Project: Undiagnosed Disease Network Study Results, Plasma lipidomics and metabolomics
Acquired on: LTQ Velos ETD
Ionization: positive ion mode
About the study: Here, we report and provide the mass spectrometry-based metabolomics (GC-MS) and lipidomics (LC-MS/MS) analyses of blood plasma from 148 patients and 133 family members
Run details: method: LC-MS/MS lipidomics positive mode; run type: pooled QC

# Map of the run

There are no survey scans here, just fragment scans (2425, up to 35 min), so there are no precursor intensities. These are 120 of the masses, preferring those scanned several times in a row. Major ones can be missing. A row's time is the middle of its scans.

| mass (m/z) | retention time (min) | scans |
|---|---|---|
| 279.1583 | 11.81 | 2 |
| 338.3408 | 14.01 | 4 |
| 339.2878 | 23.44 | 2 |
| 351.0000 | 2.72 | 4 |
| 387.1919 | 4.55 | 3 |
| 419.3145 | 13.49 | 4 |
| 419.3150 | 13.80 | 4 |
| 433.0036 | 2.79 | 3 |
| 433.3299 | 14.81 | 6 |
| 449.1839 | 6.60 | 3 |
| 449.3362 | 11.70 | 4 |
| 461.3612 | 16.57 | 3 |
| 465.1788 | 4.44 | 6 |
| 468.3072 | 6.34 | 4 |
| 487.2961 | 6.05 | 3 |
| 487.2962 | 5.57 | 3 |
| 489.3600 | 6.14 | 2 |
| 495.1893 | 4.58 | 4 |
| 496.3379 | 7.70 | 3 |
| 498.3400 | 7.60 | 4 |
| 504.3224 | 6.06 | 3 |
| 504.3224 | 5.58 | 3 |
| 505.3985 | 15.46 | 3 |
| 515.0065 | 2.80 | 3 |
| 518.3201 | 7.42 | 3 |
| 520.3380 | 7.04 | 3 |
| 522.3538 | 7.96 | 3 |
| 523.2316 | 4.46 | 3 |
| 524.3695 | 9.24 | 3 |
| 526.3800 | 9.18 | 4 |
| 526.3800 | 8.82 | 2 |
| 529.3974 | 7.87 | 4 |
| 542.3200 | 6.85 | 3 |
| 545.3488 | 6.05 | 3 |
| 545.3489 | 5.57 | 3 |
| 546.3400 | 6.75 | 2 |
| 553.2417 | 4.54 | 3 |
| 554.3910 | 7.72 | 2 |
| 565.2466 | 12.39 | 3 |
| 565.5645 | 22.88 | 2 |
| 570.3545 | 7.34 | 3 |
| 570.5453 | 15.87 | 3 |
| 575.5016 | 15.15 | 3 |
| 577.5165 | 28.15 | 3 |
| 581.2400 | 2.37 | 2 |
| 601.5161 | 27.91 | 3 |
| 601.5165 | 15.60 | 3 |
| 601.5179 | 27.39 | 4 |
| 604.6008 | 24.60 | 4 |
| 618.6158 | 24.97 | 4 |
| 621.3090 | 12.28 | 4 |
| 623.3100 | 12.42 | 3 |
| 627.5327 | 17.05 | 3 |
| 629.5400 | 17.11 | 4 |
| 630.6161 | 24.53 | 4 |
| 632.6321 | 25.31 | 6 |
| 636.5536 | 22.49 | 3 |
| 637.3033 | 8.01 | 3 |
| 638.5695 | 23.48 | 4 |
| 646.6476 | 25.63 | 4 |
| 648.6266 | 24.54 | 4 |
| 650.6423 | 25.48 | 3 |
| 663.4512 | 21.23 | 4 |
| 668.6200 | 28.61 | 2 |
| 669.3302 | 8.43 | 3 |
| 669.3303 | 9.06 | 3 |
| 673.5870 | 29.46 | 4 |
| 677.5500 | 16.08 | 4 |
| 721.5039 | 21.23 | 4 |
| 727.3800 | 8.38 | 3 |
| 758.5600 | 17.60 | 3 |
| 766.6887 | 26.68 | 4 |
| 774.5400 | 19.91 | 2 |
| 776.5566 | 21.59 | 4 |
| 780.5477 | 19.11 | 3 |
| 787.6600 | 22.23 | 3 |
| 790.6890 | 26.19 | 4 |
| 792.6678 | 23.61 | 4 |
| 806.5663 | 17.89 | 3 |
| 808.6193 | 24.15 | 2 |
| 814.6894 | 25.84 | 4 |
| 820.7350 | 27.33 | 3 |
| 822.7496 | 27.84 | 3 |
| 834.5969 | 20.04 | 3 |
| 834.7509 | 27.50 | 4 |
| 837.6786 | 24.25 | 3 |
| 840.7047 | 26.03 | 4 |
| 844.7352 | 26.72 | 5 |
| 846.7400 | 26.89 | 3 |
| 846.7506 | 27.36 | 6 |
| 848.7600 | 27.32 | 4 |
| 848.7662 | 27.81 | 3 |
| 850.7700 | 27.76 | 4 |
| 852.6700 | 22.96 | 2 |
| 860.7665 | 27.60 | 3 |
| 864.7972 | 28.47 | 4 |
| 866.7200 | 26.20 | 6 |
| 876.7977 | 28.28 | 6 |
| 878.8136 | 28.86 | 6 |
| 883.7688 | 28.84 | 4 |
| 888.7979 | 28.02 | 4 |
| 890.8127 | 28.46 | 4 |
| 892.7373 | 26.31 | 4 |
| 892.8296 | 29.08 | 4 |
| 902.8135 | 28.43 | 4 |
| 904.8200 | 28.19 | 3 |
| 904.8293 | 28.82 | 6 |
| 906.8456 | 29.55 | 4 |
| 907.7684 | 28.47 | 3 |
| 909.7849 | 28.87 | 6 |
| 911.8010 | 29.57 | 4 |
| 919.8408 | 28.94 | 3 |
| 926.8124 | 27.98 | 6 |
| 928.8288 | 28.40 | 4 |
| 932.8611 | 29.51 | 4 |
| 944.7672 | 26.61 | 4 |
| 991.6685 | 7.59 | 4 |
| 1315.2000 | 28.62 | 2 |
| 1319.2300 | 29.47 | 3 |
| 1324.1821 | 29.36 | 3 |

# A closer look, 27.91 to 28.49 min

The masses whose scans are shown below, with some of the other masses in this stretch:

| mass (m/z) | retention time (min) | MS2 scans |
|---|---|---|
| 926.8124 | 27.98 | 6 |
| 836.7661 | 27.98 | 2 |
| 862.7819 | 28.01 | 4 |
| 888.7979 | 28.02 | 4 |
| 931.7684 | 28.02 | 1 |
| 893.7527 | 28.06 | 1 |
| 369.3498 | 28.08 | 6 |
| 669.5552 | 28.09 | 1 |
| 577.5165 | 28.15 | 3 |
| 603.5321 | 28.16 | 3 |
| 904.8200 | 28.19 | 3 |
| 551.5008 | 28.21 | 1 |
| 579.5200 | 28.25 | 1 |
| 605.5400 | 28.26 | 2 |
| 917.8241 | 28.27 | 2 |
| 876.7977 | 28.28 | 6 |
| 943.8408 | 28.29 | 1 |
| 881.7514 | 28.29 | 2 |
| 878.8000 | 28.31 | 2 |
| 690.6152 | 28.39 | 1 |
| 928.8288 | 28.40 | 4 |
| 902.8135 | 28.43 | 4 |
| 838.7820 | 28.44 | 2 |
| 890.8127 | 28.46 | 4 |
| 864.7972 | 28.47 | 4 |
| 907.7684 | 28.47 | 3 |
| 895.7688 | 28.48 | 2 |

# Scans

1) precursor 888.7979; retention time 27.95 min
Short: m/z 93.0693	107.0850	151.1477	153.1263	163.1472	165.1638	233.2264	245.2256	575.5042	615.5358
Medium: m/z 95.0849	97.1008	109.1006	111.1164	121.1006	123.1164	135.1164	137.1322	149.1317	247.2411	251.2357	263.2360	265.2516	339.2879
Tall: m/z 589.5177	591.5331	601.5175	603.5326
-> Level 3: TG 53:3 | C56H102O6 | [M+NH4]+.
Assigned peaks: 603.5326 = C39H71O4+; 601.5175 = C39H69O4+; 591.5331 = C38H71O4+; 589.5177 = C38H69O4+; 339.2879 = C21H39O3+; 265.2516 = C18H33O+; 263.2360 = C18H31O+; 251.2357 = C17H31O+; 247.2411 = C18H31+; 149.1317 = C11H17+; 137.1322 = C10H17+; 135.1164 = C10H15+; 123.1164 = C9H15+; 121.1006 = C9H13+; 111.1164 = C8H15+; 109.1006 = C8H13+; 107.0850 = C8H11+; 97.1008 = C7H13+; 95.0849 = C7H11+

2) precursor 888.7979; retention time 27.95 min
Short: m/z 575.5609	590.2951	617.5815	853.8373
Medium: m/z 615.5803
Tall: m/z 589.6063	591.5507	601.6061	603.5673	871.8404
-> Tentative composition C56H106NO6+. Some main peaks are unassigned, so the spectrum may be mixed.

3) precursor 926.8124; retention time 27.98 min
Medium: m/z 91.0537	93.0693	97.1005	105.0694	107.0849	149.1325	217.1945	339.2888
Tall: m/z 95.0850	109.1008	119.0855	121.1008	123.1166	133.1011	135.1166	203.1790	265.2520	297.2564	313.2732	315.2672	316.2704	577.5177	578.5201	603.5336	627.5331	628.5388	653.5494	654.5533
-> Level 3: TG 56:5 | C59H104O6 | [M+NH4]+. Only the total of carbons and double bonds is known.
Assigned peaks: 653.5494 = C43H73O4+; 627.5331 = C41H71O4+; 603.5336 = C39H71O4+; 577.5177 = C37H69O4+; 339.2888 = C21H39O3+; 315.2672 = C22H35O+; 313.2732 = C19H37O3+; 297.2564 = C22H33+; 265.2520 = C18H33O+; 217.1945 = C16H25+; 203.1790 = C15H23+; 149.1325 = C11H17+; 135.1166 = C10H15+; 133.1011 = C10H13+; 123.1166 = C9H15+; 121.1008 = C9H13+; 119.0855 = C9H11+; 109.1008 = C8H13+; 107.0849 = C8H11+; 105.0694 = C8H9+; 97.1005 = C7H13+; 95.0850 = C7H11+; 93.0693 = C7H9+; 91.0537 = C7H7+

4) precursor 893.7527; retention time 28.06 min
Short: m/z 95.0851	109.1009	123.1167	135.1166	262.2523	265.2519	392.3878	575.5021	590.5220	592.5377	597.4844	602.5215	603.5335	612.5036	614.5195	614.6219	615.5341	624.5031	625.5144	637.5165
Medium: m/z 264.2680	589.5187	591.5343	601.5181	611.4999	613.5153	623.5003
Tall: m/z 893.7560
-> Appears at about the same time as scan 1, and the two masses fit one molecule, C56H102O6, as [M+NH4]+ there and [M+Na]+ here. So this ion is probably C56H102NaO6+.
Assigned peaks: 893.7560 = C56H102NaO6+ precursor; 637.5165 = C40H70NaO4+; 625.5144 = C39H70NaO4+; 623.5003 = C39H68NaO4+; 615.5341 = C40H71O4+; 601.5181 = C39H69O4+; 591.5343 = C38H71O4+; 589.5187 = C38H69O4+; 265.2519 = C18H33O+; 135.1166 = C10H15+; 123.1167 = C9H15+; 109.1009 = C8H13+; 95.0851 = C7H11+

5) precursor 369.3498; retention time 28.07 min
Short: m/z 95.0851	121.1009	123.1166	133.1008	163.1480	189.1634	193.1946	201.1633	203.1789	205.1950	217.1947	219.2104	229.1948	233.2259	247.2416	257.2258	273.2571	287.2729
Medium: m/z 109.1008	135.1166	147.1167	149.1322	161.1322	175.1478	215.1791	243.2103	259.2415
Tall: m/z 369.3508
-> Ion formula C27H45+; adduct and structure open. Class: Steroids and steroid derivatives.
Assigned peaks: 369.3508 = C27H45+ precursor; 287.2729 = C21H35+ (loss of C6H10); 273.2571 = C20H33+ (loss of C7H12); 259.2415 = C19H31+ (loss of C8H14); 257.2258 = C19H29+ (loss of C8H16); 247.2416 = C18H31+ (loss of C9H14); 243.2103 = C18H27+ (loss of C9H18); 233.2259 = C17H29+ (loss of C10H16); 229.1948 = C17H25+ (loss of C10H20); 219.2104 = C16H27+ (loss of C11H18); 217.1947 = C16H25+ (loss of C11H20); 215.1791 = C16H23+ (loss of C11H22); 205.1950 = C15H25+ (loss of C12H20); 203.1789 = C15H23+ (loss of C12H22); 201.1633 = C15H21+ (loss of C12H24); 193.1946 = C14H25+ (loss of C13H20); 189.1634 = C14H21+ (loss of C13H24); 175.1478 = C13H19+ (loss of C14H26); 163.1480 = C12H19+; 161.1322 = C12H17+; 149.1322 = C11H17+; 147.1167 = C11H15+; 135.1166 = C10H15+; 133.1008 = C10H13+; 123.1166 = C9H15+; 121.1009 = C9H13+; 109.1008 = C8H13+; 95.0851 = C7H11+

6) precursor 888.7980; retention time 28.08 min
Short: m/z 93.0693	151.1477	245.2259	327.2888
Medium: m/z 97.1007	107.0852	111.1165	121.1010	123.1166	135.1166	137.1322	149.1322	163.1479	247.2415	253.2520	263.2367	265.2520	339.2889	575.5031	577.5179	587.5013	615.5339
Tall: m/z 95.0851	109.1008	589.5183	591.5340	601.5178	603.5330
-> [M+NH4]+ of TG 53:3, C56H102O6 (rule-based lipid annotation).
Assigned peaks: 615.5339 = C40H71O4+; 603.5330 = C39H71O4+; 601.5178 = C39H69O4+; 591.5340 = C38H71O4+; 589.5183 = C38H69O4+; 587.5013 = C38H67O4+; 577.5179 = C37H69O4+; 575.5031 = C37H67O4+; 339.2889 = C21H39O3+; 265.2520 = C18H33O+; 263.2367 = C18H31O+; 253.2520 = C17H33O+; 247.2415 = C18H31+; 245.2259 = C18H29+; 163.1479 = C12H19+; 151.1477 = C11H19+; 149.1322 = C11H17+; 137.1322 = C10H17+; 135.1166 = C10H15+; 123.1166 = C9H15+; 121.1010 = C9H13+; 111.1165 = C8H15+; 109.1008 = C8H13+; 107.0852 = C8H11+; 97.1007 = C7H13+; 95.0851 = C7H11+; 93.0693 = C7H9+

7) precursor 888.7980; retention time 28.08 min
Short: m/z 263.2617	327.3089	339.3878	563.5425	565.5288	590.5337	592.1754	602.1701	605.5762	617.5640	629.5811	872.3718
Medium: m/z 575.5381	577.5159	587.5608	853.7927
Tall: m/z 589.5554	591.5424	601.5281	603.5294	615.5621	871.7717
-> Ion formula C56H106NO6+; adduct and structure open. Class: Glycerolipids.
Assigned peaks: 871.7717 = C56H103O6+ (loss of NH3); 589.5554 = C39H73O3+; 587.5608 = C36H75O5+; 577.5159 = C37H69O4+; 575.5381 = C38H71O3+

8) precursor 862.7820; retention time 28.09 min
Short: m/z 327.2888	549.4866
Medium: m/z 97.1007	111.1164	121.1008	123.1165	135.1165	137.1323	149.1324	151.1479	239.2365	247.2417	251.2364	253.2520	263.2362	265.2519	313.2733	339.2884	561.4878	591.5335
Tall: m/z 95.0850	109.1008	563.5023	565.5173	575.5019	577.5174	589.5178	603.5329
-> [M+NH4]+ of TG 51:2, C54H100O6 (rule-based lipid annotation).
Assigned peaks: 603.5329 = C39H71O4+; 591.5335 = C38H71O4+; 589.5178 = C38H69O4+; 577.5174 = C37H69O4+; 575.5019 = C37H67O4+; 565.5173 = C36H69O4+; 563.5023 = C36H67O4+; 561.4878 = C36H65O4+; 339.2884 = C21H39O3+; 313.2733 = C19H37O3+; 265.2519 = C18H33O+; 263.2362 = C18H31O+; 253.2520 = C17H33O+; 251.2364 = C17H31O+; 247.2417 = C18H31+; 239.2365 = C16H31O+; 151.1479 = C11H19+; 149.1324 = C11H17+; 137.1323 = C10H17+; 135.1165 = C10H15+; 123.1165 = C9H15+; 121.1008 = C9H13+; 111.1164 = C8H15+; 109.1008 = C8H13+; 97.1007 = C7H13+; 95.0850 = C7H11+

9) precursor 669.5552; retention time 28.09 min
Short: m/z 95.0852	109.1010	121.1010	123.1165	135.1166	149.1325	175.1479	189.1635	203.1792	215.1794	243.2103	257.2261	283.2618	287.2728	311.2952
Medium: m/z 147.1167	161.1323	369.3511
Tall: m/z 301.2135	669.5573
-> Tentatively the lipid CE 18:3 (C45H74O2, [M+Na]+).
Assigned peaks: 669.5573 = C45H74NaO2+ precursor; 369.3511 = C27H45+; 301.2135 = C18H30NaO2+; 161.1323 = C12H17+; 147.1167 = C11H15+

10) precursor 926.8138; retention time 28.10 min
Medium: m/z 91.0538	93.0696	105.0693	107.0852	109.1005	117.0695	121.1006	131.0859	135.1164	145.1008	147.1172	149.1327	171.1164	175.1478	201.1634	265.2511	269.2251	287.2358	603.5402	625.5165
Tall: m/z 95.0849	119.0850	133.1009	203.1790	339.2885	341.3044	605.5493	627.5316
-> [M+NH4]+ of TG 56:5, C59H104O6 (rule-based lipid annotation). Only the total of carbons and double bonds is known.
Assigned peaks: 627.5316 = C41H71O4+; 625.5165 = C41H69O4+; 605.5493 = C39H73O4+; 341.3044 = C21H41O3+; 339.2885 = C21H39O3+; 287.2358 = C20H31O+; 269.2251 = C20H29+; 265.2511 = C18H33O+; 203.1790 = C15H23+; 201.1634 = C15H21+; 175.1478 = C13H19+; 171.1164 = C13H15+; 149.1327 = C11H17+; 147.1172 = C11H15+; 145.1008 = C11H13+; 135.1164 = C10H15+; 133.1009 = C10H13+; 131.0859 = C10H11+; 121.1006 = C9H13+; 119.0850 = C9H11+; 117.0695 = C9H9+; 109.1005 = C8H13+; 107.0852 = C8H11+; 105.0693 = C8H9+; 95.0849 = C7H11+; 93.0696 = C7H9+; 91.0538 = C7H7+

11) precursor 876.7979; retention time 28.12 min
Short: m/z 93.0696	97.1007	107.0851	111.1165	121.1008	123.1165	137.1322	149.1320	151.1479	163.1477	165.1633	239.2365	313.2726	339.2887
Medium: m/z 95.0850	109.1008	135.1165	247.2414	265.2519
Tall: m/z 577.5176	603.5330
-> Level 3: TG 52:2 | C55H102O6 | [M+NH4]+. Sum composition; the individual chains are not resolved.
Assigned peaks: 603.5330 = C39H71O4+; 577.5176 = C37H69O4+; 265.2519 = C18H33O+; 247.2414 = C18H31+; 239.2365 = C16H31O+; 135.1165 = C10H15+; 121.1008 = C9H13+; 109.1008 = C8H13+; 97.1007 = C7H13+; 95.0850 = C7H11+

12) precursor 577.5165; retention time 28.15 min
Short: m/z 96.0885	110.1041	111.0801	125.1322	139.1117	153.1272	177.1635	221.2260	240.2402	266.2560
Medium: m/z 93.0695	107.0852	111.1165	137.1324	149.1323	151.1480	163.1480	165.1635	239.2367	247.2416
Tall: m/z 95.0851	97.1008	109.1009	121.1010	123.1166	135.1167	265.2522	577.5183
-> Ion formula C37H69O4+; adduct and structure open. Class: Glycerolipids.
Assigned peaks: 577.5183 = C37H69O4+ precursor; 265.2522 = C18H33O+; 247.2416 = C18H31+; 239.2367 = C16H31O+; 221.2260 = C16H29+; 165.1635 = C12H21+; 163.1480 = C12H19+; 153.1272 = C10H17O+; 151.1480 = C11H19+; 149.1323 = C11H17+; 139.1117 = C9H15O+; 137.1324 = C10H17+; 135.1167 = C10H15+; 125.1322 = C9H17+; 123.1166 = C9H15+; 121.1010 = C9H13+; 111.1165 = C8H15+; 109.1009 = C8H13+; 107.0852 = C8H11+; 97.1008 = C7H13+; 95.0851 = C7H11+; 93.0695 = C7H9+

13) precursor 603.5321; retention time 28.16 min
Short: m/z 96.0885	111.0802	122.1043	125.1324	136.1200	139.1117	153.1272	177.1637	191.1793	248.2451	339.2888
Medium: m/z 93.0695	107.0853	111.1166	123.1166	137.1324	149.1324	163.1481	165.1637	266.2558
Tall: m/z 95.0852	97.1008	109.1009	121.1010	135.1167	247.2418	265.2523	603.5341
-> Ion formula C39H71O4+; adduct and structure open. Class: Glycerolipids.
Assigned peaks: 603.5341 = C39H71O4+ precursor; 339.2888 = C21H39O3+; 265.2523 = C18H33O+; 247.2418 = C18H31+; 191.1793 = C14H23+; 177.1637 = C13H21+; 165.1637 = C12H21+; 163.1481 = C12H19+; 153.1272 = C10H17O+; 149.1324 = C11H17+; 139.1117 = C9H15O+; 137.1324 = C10H17+; 135.1167 = C10H15+; 125.1324 = C9H17+; 123.1166 = C9H15+; 121.1010 = C9H13+; 111.1166 = C8H15+; 111.0802 = C7H11O+; 109.1009 = C8H13+; 107.0853 = C8H11+; 97.1008 = C7H13+; 95.0852 = C7H11+; 93.0695 = C7H9+

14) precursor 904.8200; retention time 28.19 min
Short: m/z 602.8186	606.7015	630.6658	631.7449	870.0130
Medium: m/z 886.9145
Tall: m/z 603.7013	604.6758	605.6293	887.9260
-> Ion formula C57H108NO6+; adduct and structure open. What was isolated is the M+2 isotope of that ion.

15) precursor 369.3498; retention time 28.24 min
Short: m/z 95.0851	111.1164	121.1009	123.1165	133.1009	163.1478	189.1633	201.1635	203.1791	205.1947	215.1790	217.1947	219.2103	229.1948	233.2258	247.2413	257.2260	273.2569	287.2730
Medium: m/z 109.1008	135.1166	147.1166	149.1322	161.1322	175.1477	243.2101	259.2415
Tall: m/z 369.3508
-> Ion formula C27H45+; adduct and structure open. Class: Steroids and steroid derivatives.
Assigned peaks: 369.3508 = C27H45+ precursor; 287.2730 = C21H35+ (loss of C6H10); 273.2569 = C20H33+ (loss of C7H12); 259.2415 = C19H31+ (loss of C8H14); 257.2260 = C19H29+ (loss of C8H16); 247.2413 = C18H31+ (loss of C9H14); 243.2101 = C18H27+ (loss of C9H18); 233.2258 = C17H29+ (loss of C10H16); 229.1948 = C17H25+ (loss of C10H20); 219.2103 = C16H27+ (loss of C11H18); 217.1947 = C16H25+ (loss of C11H20); 215.1790 = C16H23+ (loss of C11H22); 205.1947 = C15H25+ (loss of C12H20); 203.1791 = C15H23+ (loss of C12H22); 201.1635 = C15H21+ (loss of C12H24); 189.1633 = C14H21+ (loss of C13H24); 175.1477 = C13H19+ (loss of C14H26); 163.1478 = C12H19+; 161.1322 = C12H17+; 149.1322 = C11H17+; 147.1166 = C11H15+; 135.1166 = C10H15+; 133.1009 = C10H13+; 123.1165 = C9H15+; 121.1009 = C9H13+; 111.1164 = C8H15+; 109.1008 = C8H13+; 95.0851 = C7H11+

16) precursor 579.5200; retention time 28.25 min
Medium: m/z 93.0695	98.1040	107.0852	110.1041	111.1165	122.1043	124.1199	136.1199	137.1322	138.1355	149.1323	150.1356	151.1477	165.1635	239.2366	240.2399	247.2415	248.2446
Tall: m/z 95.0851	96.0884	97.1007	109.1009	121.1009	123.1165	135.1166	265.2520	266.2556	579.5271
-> Small ions: 165.1635 C12H21+, 151.1477 C11H19+, 149.1323 C11H17+, 137.1322 C10H17+, 135.1166 C10H15+, 123.1165 C9H15+, 121.1009 C9H13+, 111.1165 C8H15+, 109.1009 C8H13+, 107.0852 C8H11+, 97.1007 C7H13+, 95.0851 C7H11+, 93.0695 C7H9+. Formula: undetermined. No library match.

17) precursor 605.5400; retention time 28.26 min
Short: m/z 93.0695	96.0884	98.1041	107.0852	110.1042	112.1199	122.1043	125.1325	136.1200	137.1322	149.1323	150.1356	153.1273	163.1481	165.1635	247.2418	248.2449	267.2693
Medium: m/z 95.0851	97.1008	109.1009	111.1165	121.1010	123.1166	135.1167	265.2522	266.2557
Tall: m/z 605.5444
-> Small ions: 165.1635 C12H21+, 163.1481 C12H19+, 153.1273 C10H17O+, 149.1323 C11H17+, 137.1322 C10H17+, 135.1167 C10H15+, 125.1325 C9H17+, 123.1166 C9H15+, 121.1010 C9H13+, 111.1165 C8H15+, 109.1009 C8H13+, 107.0852 C8H11+, 97.1008 C7H13+, 95.0851 C7H11+, 93.0695 C7H9+. Formula candidates: C39H74O2P+, score 0.85. Top candidate: [M+H]+ of C39H73O2P. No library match.

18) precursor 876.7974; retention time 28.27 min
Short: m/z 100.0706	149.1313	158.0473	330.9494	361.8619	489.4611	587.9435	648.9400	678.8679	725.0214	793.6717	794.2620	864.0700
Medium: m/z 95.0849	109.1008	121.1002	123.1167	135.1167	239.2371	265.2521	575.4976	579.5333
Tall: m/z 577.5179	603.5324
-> Lipid: TG 52:2 (C55H102O6, [M+NH4]+).
Assigned peaks: 603.5324 = C39H71O4+; 579.5333 = C37H71O4+; 577.5179 = C37H69O4+; 265.2521 = C18H33O+; 239.2371 = C16H31O+; 135.1167 = C10H15+; 123.1167 = C9H15+; 121.1002 = C9H13+; 109.1008 = C8H13+; 95.0849 = C7H11+

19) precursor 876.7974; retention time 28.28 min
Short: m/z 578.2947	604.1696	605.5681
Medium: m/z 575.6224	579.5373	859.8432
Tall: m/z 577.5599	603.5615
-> Tentative composition C55H106NO6+. This scan alone may not settle the call.

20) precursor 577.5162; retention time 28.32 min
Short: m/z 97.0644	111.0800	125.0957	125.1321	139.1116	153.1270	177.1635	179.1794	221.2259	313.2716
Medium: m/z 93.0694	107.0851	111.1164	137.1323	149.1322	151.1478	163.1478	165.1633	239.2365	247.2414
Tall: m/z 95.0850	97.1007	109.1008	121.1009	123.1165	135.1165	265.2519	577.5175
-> Ion formula C37H69O4+; adduct and structure open. Class: Glycerolipids.
Assigned peaks: 577.5175 = C37H69O4+ precursor; 265.2519 = C18H33O+; 247.2414 = C18H31+; 239.2365 = C16H31O+; 221.2259 = C16H29+; 177.1635 = C13H21+; 165.1633 = C12H21+; 163.1478 = C12H19+; 153.1270 = C10H17O+; 151.1478 = C11H19+; 149.1322 = C11H17+; 139.1116 = C9H15O+; 137.1323 = C10H17+; 135.1165 = C10H15+; 125.1321 = C9H17+; 123.1165 = C9H15+; 121.1009 = C9H13+; 111.1164 = C8H15+; 111.0800 = C7H11O+; 109.1008 = C8H13+; 107.0851 = C8H11+; 97.1007 = C7H13+; 95.0850 = C7H11+; 93.0694 = C7H9+

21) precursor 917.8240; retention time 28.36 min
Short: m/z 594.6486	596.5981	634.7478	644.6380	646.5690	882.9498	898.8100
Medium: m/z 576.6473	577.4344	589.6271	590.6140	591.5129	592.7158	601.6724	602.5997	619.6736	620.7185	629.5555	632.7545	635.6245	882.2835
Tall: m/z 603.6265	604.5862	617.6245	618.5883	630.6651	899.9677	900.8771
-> Tentative composition C57H109N2O6+. Another ion of the same compound would help confirm this.

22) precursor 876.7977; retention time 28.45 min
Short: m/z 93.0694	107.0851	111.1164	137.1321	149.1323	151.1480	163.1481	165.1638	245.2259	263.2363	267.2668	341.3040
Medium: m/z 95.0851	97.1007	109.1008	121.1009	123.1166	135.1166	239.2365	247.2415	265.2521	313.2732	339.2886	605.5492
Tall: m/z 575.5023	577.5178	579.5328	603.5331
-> Level 3: TG 52:2 | C55H102O6 | [M+NH4]+.
Assigned peaks: 605.5492 = C39H73O4+; 603.5331 = C39H71O4+; 579.5328 = C37H71O4+; 577.5178 = C37H69O4+; 575.5023 = C37H67O4+; 339.2886 = C21H39O3+; 313.2732 = C19H37O3+; 265.2521 = C18H33O+; 247.2415 = C18H31+; 239.2365 = C16H31O+; 149.1323 = C11H17+; 135.1166 = C10H15+; 123.1166 = C9H15+; 121.1009 = C9H13+; 109.1008 = C8H13+; 97.1007 = C7H13+; 95.0851 = C7H11+

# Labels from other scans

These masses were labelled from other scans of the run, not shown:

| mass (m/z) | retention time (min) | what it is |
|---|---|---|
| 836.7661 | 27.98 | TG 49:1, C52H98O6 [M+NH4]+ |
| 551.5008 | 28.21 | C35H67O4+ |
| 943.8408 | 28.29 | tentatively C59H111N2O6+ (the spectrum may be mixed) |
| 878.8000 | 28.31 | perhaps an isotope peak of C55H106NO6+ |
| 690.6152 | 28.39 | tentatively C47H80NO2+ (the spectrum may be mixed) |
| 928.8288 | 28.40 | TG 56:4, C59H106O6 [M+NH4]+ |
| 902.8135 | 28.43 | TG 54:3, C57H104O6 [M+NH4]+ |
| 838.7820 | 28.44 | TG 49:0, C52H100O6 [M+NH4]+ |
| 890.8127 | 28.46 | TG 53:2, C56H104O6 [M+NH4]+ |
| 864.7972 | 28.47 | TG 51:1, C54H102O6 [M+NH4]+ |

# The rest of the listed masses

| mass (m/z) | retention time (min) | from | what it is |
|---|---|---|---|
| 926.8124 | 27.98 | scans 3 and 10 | TG 56:5, C59H104O6 [M+NH4]+ |
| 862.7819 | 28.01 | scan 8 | TG 51:2, C54H100O6 [M+NH4]+ |
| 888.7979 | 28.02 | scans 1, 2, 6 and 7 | TG 53:3, C56H102O6 [M+NH4]+ |
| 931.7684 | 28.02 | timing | probably [M+Na]+ of the molecule that gives 926.8124 (TG 56:5) |
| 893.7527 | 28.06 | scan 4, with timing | probably [M+Na]+ of the molecule that gives 888.7979 (TG 53:3) |
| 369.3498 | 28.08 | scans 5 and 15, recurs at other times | C27H45+ (perhaps background, or a peak's tail) |
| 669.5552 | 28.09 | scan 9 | tentatively CE 18:3, C45H74O2 [M+Na]+ |
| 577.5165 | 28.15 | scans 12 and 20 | C37H69O4+ |
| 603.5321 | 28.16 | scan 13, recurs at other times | C39H71O4+ (perhaps background, or a peak's tail) |
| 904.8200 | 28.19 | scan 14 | perhaps an isotope peak of C57H108NO6+ |
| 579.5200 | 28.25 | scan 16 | no label |
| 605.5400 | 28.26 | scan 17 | no label |
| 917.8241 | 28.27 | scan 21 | tentatively C57H109N2O6+ |
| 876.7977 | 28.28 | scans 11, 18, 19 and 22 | TG 52:2, C55H102O6 [M+NH4]+ |
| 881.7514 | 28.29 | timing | probably [M+Na]+ of the molecule that gives 876.7977 (TG 52:2) |
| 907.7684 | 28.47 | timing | probably [M+Na]+ of the molecule that gives 902.8135 (TG 54:3) |
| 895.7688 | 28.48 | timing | probably [M+Na]+ of the molecule that gives 890.8127 (TG 53:2) |

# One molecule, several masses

- At 27.98 min, 2 masses probably come from one molecule, TG 56:5 (C59H104O6): 926.8124 [M+NH4]+ and 931.7684 [M+Na]+.
- At 28.02 min, 2 masses probably come from one molecule, TG 53:3 (C56H102O6): 888.7979 [M+NH4]+ and 893.7527 [M+Na]+.
- At 28.28 min, 2 masses probably come from one molecule, TG 52:2 (C55H102O6): 876.7977 [M+NH4]+ and 881.7514 [M+Na]+.
- At 28.43 min, 2 masses probably come from one molecule, TG 54:3 (C57H104O6): 902.8135 [M+NH4]+ and 907.7684 [M+Na]+.
- At 28.46 min, 2 masses probably come from one molecule, TG 53:2 (C56H104O6): 890.8127 [M+NH4]+ and 895.7688 [M+Na]+.